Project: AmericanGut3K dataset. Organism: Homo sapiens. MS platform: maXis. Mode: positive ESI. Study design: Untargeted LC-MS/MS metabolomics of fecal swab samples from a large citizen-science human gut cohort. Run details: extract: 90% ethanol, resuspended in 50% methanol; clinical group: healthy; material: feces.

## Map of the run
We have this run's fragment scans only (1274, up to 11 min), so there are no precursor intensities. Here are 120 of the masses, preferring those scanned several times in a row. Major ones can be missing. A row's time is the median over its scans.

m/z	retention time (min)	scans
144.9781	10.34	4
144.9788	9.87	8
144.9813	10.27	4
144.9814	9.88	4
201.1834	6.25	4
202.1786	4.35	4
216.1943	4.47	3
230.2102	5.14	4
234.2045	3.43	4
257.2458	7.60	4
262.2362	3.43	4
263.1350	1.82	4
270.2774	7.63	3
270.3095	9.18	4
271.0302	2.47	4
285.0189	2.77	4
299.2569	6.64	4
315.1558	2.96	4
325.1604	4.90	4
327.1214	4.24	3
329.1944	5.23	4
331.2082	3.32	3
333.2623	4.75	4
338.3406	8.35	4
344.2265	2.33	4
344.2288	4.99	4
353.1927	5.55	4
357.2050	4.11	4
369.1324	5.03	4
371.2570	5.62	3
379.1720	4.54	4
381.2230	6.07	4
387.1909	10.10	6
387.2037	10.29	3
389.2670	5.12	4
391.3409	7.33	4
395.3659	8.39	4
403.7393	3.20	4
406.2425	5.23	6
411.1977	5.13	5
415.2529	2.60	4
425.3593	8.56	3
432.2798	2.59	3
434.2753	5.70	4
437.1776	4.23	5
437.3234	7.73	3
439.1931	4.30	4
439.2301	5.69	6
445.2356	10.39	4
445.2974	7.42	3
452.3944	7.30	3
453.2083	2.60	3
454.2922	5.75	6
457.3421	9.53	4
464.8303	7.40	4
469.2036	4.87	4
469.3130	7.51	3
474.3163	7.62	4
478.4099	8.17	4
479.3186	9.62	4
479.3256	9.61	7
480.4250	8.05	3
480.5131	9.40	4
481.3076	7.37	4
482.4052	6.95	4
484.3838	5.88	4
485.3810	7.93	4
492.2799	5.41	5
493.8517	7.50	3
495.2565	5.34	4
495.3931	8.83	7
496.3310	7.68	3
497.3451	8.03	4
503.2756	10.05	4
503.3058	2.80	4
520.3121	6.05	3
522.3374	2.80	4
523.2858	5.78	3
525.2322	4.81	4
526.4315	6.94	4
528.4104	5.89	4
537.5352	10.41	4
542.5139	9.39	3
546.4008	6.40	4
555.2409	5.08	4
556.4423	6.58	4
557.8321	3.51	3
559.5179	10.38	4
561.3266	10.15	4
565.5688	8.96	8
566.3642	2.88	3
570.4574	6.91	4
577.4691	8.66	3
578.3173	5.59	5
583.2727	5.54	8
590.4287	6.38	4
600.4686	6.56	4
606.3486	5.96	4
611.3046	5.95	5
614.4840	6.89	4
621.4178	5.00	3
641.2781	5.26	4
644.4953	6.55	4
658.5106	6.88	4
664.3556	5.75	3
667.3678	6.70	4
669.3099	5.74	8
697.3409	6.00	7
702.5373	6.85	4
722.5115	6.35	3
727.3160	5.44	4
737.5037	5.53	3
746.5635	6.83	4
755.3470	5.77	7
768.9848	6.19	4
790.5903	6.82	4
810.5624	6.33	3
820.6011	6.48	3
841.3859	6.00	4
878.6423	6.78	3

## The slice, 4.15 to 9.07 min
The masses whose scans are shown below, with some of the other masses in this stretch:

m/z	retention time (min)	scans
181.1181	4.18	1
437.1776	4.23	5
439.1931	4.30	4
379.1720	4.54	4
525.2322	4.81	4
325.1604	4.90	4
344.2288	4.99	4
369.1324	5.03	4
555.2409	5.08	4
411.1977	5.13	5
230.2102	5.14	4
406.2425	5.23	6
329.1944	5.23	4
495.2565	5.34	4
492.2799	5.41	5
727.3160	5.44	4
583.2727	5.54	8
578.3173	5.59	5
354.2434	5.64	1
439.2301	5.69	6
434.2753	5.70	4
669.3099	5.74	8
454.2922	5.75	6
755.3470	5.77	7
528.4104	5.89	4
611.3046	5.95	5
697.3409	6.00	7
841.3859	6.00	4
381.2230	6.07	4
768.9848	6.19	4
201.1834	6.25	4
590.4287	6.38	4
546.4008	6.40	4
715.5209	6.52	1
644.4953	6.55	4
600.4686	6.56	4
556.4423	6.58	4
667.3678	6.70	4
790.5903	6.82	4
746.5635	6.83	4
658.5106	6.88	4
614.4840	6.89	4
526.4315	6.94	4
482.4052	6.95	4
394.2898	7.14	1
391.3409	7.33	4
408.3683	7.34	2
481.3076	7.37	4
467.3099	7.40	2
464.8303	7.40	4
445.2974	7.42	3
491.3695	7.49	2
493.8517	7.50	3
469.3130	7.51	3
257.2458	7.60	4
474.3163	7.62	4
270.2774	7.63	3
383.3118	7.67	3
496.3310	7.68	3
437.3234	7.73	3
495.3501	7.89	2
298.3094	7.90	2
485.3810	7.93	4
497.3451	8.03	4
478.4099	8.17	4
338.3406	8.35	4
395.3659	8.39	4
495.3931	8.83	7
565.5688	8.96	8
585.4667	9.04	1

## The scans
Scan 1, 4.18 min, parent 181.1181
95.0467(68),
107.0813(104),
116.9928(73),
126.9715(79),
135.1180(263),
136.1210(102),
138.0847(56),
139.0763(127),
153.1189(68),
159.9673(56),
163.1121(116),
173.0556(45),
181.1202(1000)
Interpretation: Small ions: 107.0813 C3H11N2O2+. Formula: undetermined. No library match.

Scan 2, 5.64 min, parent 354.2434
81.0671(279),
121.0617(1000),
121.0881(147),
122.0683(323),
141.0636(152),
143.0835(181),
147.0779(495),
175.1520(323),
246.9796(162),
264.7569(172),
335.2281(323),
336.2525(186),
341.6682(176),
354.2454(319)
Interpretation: Tentative composition C23H32NO2+.

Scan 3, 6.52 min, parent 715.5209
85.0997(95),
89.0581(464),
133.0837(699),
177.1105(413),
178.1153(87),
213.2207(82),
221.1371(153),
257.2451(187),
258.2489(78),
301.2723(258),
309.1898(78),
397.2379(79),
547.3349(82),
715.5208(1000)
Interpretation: Tentative composition C36H75O13+. This scan alone may not settle the call.

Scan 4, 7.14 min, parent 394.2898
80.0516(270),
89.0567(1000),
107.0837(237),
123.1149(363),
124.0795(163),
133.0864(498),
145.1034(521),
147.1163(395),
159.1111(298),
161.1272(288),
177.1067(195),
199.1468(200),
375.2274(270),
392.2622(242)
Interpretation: Small ions: 147.1163 C11H15+, 133.0864 C6H13O3+. Often a marker: 133.0864 (polyethylene glycol unit); isomers are possible. Formula: undetermined. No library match.

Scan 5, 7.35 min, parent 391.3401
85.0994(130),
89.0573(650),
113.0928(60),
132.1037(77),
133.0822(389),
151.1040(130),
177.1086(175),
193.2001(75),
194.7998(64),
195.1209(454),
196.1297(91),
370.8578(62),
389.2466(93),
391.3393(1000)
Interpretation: Tentative composition C22H47O5+. This scan alone may not settle the call. Some main peaks are unassigned, so the spectrum may be mixed.

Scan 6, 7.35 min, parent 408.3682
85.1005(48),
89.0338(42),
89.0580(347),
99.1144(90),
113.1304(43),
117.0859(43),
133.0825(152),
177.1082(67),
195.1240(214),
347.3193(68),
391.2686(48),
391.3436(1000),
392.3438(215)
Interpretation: Tentative composition C22H50NO5+. This scan alone may not settle the call.

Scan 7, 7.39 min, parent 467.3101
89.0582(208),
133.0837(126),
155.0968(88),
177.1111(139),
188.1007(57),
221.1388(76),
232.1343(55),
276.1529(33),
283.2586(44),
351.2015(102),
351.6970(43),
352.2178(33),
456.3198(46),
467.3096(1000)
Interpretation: Tentative composition C23H48O7P+. This scan alone may not settle the call.

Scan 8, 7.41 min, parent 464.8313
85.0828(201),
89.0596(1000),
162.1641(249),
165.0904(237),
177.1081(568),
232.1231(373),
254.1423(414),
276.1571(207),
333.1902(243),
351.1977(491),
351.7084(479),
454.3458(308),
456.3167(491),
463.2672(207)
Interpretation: Small ions: 89.0596 C4H9O2+. Often a marker: 89.0596 (polyethylene glycol unit); isomers are possible. Formula: undetermined. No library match.

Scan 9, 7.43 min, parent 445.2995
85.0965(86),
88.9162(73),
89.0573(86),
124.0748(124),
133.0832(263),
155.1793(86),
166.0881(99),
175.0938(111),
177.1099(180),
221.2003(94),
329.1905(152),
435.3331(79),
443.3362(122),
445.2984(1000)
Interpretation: Small ions: 155.1793 C11H23+. Formula: undetermined. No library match.

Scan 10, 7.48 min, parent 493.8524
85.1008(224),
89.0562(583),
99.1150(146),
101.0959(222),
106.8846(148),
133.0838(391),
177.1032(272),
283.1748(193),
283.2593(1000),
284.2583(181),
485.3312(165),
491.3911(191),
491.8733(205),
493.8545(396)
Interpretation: Small ions: 85.1008 C6H13+. Formula: undetermined. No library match.

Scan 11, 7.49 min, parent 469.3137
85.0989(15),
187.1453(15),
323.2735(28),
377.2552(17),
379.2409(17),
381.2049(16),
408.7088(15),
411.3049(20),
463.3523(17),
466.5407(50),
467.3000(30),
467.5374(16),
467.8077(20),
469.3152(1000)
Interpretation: Tentative composition C26H45O7+. This scan alone may not settle the call.

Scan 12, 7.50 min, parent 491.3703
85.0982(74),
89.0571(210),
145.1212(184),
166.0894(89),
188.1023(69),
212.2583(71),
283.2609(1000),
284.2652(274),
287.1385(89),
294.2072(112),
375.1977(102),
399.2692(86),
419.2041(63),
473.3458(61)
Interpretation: Tentative composition C30H51O5+. This scan alone may not settle the call. Estimated probability 0.75.
Peak formulas, by exact mass:
  283.2609: C18H35O2+
  145.1212: C8H17O2+

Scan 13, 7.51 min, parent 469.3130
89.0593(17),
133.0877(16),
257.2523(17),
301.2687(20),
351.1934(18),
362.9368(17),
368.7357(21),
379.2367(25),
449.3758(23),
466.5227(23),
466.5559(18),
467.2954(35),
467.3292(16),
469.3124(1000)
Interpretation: Tentative composition C26H45O7+. This scan alone may not settle the call.

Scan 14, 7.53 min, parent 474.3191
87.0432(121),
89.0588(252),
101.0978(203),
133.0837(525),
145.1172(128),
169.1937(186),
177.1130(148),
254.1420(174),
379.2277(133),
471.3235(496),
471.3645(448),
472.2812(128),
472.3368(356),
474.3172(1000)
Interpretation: Small ions: 169.1937 C12H25+, 89.0588 C4H9O2+, 87.0432 C4H7O2+. Often a marker: 89.0588 (polyethylene glycol unit); isomers are possible. Formula: undetermined. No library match.

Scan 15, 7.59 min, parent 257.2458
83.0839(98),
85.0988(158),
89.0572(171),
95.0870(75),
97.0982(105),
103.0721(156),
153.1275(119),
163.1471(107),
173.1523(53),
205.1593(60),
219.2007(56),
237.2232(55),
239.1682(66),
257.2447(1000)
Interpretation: Formula: undetermined. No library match.

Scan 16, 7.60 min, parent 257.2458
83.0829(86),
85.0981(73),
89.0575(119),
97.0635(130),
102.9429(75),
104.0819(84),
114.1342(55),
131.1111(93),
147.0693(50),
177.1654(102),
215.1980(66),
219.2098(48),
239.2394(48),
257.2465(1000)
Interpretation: Ion formula C16H33O2+; adduct and structure open. This scan alone may not settle the call.

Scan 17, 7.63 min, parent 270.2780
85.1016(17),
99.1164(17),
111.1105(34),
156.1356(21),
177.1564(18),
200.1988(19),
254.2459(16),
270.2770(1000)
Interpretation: Ion formula C17H36NO+; adduct and structure open. This scan alone may not settle the call.

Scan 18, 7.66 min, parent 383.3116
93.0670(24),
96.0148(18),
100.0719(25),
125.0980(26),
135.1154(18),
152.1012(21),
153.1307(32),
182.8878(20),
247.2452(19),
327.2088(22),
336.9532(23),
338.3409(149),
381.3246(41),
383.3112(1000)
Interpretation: Tentative composition C21H44NaO4+. This ion alone may not settle the call.

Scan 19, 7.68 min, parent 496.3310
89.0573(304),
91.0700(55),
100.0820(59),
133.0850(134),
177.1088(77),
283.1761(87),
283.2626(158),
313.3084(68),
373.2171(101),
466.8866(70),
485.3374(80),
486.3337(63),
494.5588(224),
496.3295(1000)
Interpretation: Formula: undetermined. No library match.

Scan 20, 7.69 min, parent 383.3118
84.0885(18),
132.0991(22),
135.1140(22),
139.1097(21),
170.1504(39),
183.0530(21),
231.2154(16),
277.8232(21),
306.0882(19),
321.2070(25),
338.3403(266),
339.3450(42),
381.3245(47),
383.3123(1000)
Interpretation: Tentative composition C21H44NaO4+. This ion alone may not settle the call.

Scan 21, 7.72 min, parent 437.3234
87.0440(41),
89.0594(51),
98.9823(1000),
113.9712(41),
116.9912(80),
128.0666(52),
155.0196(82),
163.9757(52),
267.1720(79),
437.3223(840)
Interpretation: Tentative composition C24H46NaO5+. This ion alone may not settle the call. Some main peaks are unassigned, so the spectrum may be mixed.

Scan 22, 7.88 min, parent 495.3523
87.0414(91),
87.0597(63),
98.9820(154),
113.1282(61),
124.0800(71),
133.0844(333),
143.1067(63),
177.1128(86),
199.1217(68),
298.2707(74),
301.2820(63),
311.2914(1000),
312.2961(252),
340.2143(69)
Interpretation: Tentative composition C24H52N2O6P+. This scan alone may not settle the call.

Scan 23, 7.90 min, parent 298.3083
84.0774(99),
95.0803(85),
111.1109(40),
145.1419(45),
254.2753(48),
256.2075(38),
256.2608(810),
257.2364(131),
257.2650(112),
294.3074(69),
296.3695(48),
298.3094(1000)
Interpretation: Ion formula C19H40NO+; adduct and structure open. This scan alone may not settle the call.

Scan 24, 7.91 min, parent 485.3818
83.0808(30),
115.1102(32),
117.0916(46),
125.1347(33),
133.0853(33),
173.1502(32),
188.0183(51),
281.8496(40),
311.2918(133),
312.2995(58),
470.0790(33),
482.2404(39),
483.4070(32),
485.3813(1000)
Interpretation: Tentative composition C28H53O6+. This scan alone may not settle the call.

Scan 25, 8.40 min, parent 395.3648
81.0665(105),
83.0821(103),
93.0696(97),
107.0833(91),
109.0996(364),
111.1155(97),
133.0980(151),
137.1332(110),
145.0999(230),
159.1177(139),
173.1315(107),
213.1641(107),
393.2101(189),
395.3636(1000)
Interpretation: Ion formula C29H47+; adduct and structure open. This scan alone may not settle the call.

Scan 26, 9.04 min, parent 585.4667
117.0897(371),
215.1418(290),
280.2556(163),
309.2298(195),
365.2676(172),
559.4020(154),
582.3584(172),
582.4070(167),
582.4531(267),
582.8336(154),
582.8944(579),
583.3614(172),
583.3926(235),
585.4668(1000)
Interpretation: Formula: undetermined. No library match.

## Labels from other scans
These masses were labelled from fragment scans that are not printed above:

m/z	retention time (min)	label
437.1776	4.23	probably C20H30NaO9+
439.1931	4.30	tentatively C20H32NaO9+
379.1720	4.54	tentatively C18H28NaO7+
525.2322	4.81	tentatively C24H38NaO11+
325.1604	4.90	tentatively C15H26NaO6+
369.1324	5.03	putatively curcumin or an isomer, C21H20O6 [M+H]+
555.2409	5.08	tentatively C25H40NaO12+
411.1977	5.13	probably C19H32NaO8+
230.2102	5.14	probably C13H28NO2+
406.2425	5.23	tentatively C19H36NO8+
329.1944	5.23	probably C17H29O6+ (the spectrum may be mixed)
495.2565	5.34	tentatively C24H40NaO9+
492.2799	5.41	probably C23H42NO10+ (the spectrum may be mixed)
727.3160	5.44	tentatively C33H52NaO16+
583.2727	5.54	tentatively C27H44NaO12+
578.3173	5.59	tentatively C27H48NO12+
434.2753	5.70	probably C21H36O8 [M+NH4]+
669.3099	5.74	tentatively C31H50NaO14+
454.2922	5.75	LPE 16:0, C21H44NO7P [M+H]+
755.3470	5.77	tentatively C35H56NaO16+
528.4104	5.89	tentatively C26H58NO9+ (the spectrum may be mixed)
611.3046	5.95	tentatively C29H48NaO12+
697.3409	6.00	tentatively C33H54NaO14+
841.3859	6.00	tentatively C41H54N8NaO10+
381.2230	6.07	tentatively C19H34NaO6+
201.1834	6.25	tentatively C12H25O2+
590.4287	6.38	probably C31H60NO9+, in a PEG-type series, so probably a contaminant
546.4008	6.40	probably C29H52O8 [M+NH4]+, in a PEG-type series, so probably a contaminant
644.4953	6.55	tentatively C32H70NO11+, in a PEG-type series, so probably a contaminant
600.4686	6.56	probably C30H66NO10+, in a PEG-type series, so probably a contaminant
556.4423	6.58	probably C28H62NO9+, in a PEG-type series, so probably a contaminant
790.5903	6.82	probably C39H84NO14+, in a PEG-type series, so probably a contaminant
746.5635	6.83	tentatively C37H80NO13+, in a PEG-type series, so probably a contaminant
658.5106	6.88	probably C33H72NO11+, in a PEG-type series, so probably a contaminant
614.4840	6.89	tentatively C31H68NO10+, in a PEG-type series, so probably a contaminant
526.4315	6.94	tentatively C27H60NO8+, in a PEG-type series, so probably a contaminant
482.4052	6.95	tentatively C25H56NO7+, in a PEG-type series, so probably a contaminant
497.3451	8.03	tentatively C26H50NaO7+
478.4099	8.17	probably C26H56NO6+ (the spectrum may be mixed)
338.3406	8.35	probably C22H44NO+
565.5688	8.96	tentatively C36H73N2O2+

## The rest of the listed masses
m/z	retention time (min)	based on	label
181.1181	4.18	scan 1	not assigned
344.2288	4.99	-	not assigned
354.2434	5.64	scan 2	tentatively C23H32NO2+
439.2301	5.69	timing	probably [M+Na]+ of the molecule that gives 434.2753 (C21H36O8)
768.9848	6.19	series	probably a PEG-type polymer or detergent, one of a series 44.026 Da apart in neutral mass
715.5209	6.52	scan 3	tentatively C36H75O13+, in a PEG-type series, so probably a contaminant
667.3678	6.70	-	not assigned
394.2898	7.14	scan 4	not assigned
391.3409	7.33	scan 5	tentatively C22H47O5+ (the spectrum may be mixed)
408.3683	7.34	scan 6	tentatively C22H50NO5+
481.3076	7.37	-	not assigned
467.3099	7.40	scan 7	tentatively C23H48O7P+
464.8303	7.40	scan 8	not assigned
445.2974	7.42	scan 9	not assigned
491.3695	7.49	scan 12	tentatively C30H51O5+
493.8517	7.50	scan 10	not assigned
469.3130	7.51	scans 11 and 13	tentatively C26H45O7+
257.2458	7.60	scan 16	probably C16H33O2+
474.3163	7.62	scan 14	not assigned
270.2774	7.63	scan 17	probably C17H36NO+
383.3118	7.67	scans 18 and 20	tentatively C21H44NaO4+
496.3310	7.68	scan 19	not assigned
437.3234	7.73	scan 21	tentatively C24H46NaO5+ (the spectrum may be mixed)
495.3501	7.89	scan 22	tentatively C24H52N2O6P+
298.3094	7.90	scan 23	probably C19H40NO+
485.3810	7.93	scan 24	tentatively C28H53O6+
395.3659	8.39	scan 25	probably C29H47+
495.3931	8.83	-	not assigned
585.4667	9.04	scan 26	not assigned

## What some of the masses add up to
- At 5.70 min, 2 masses probably come from one molecule, C21H36O8: 434.2753 [M+NH4]+ and 439.2301 [M+Na]+.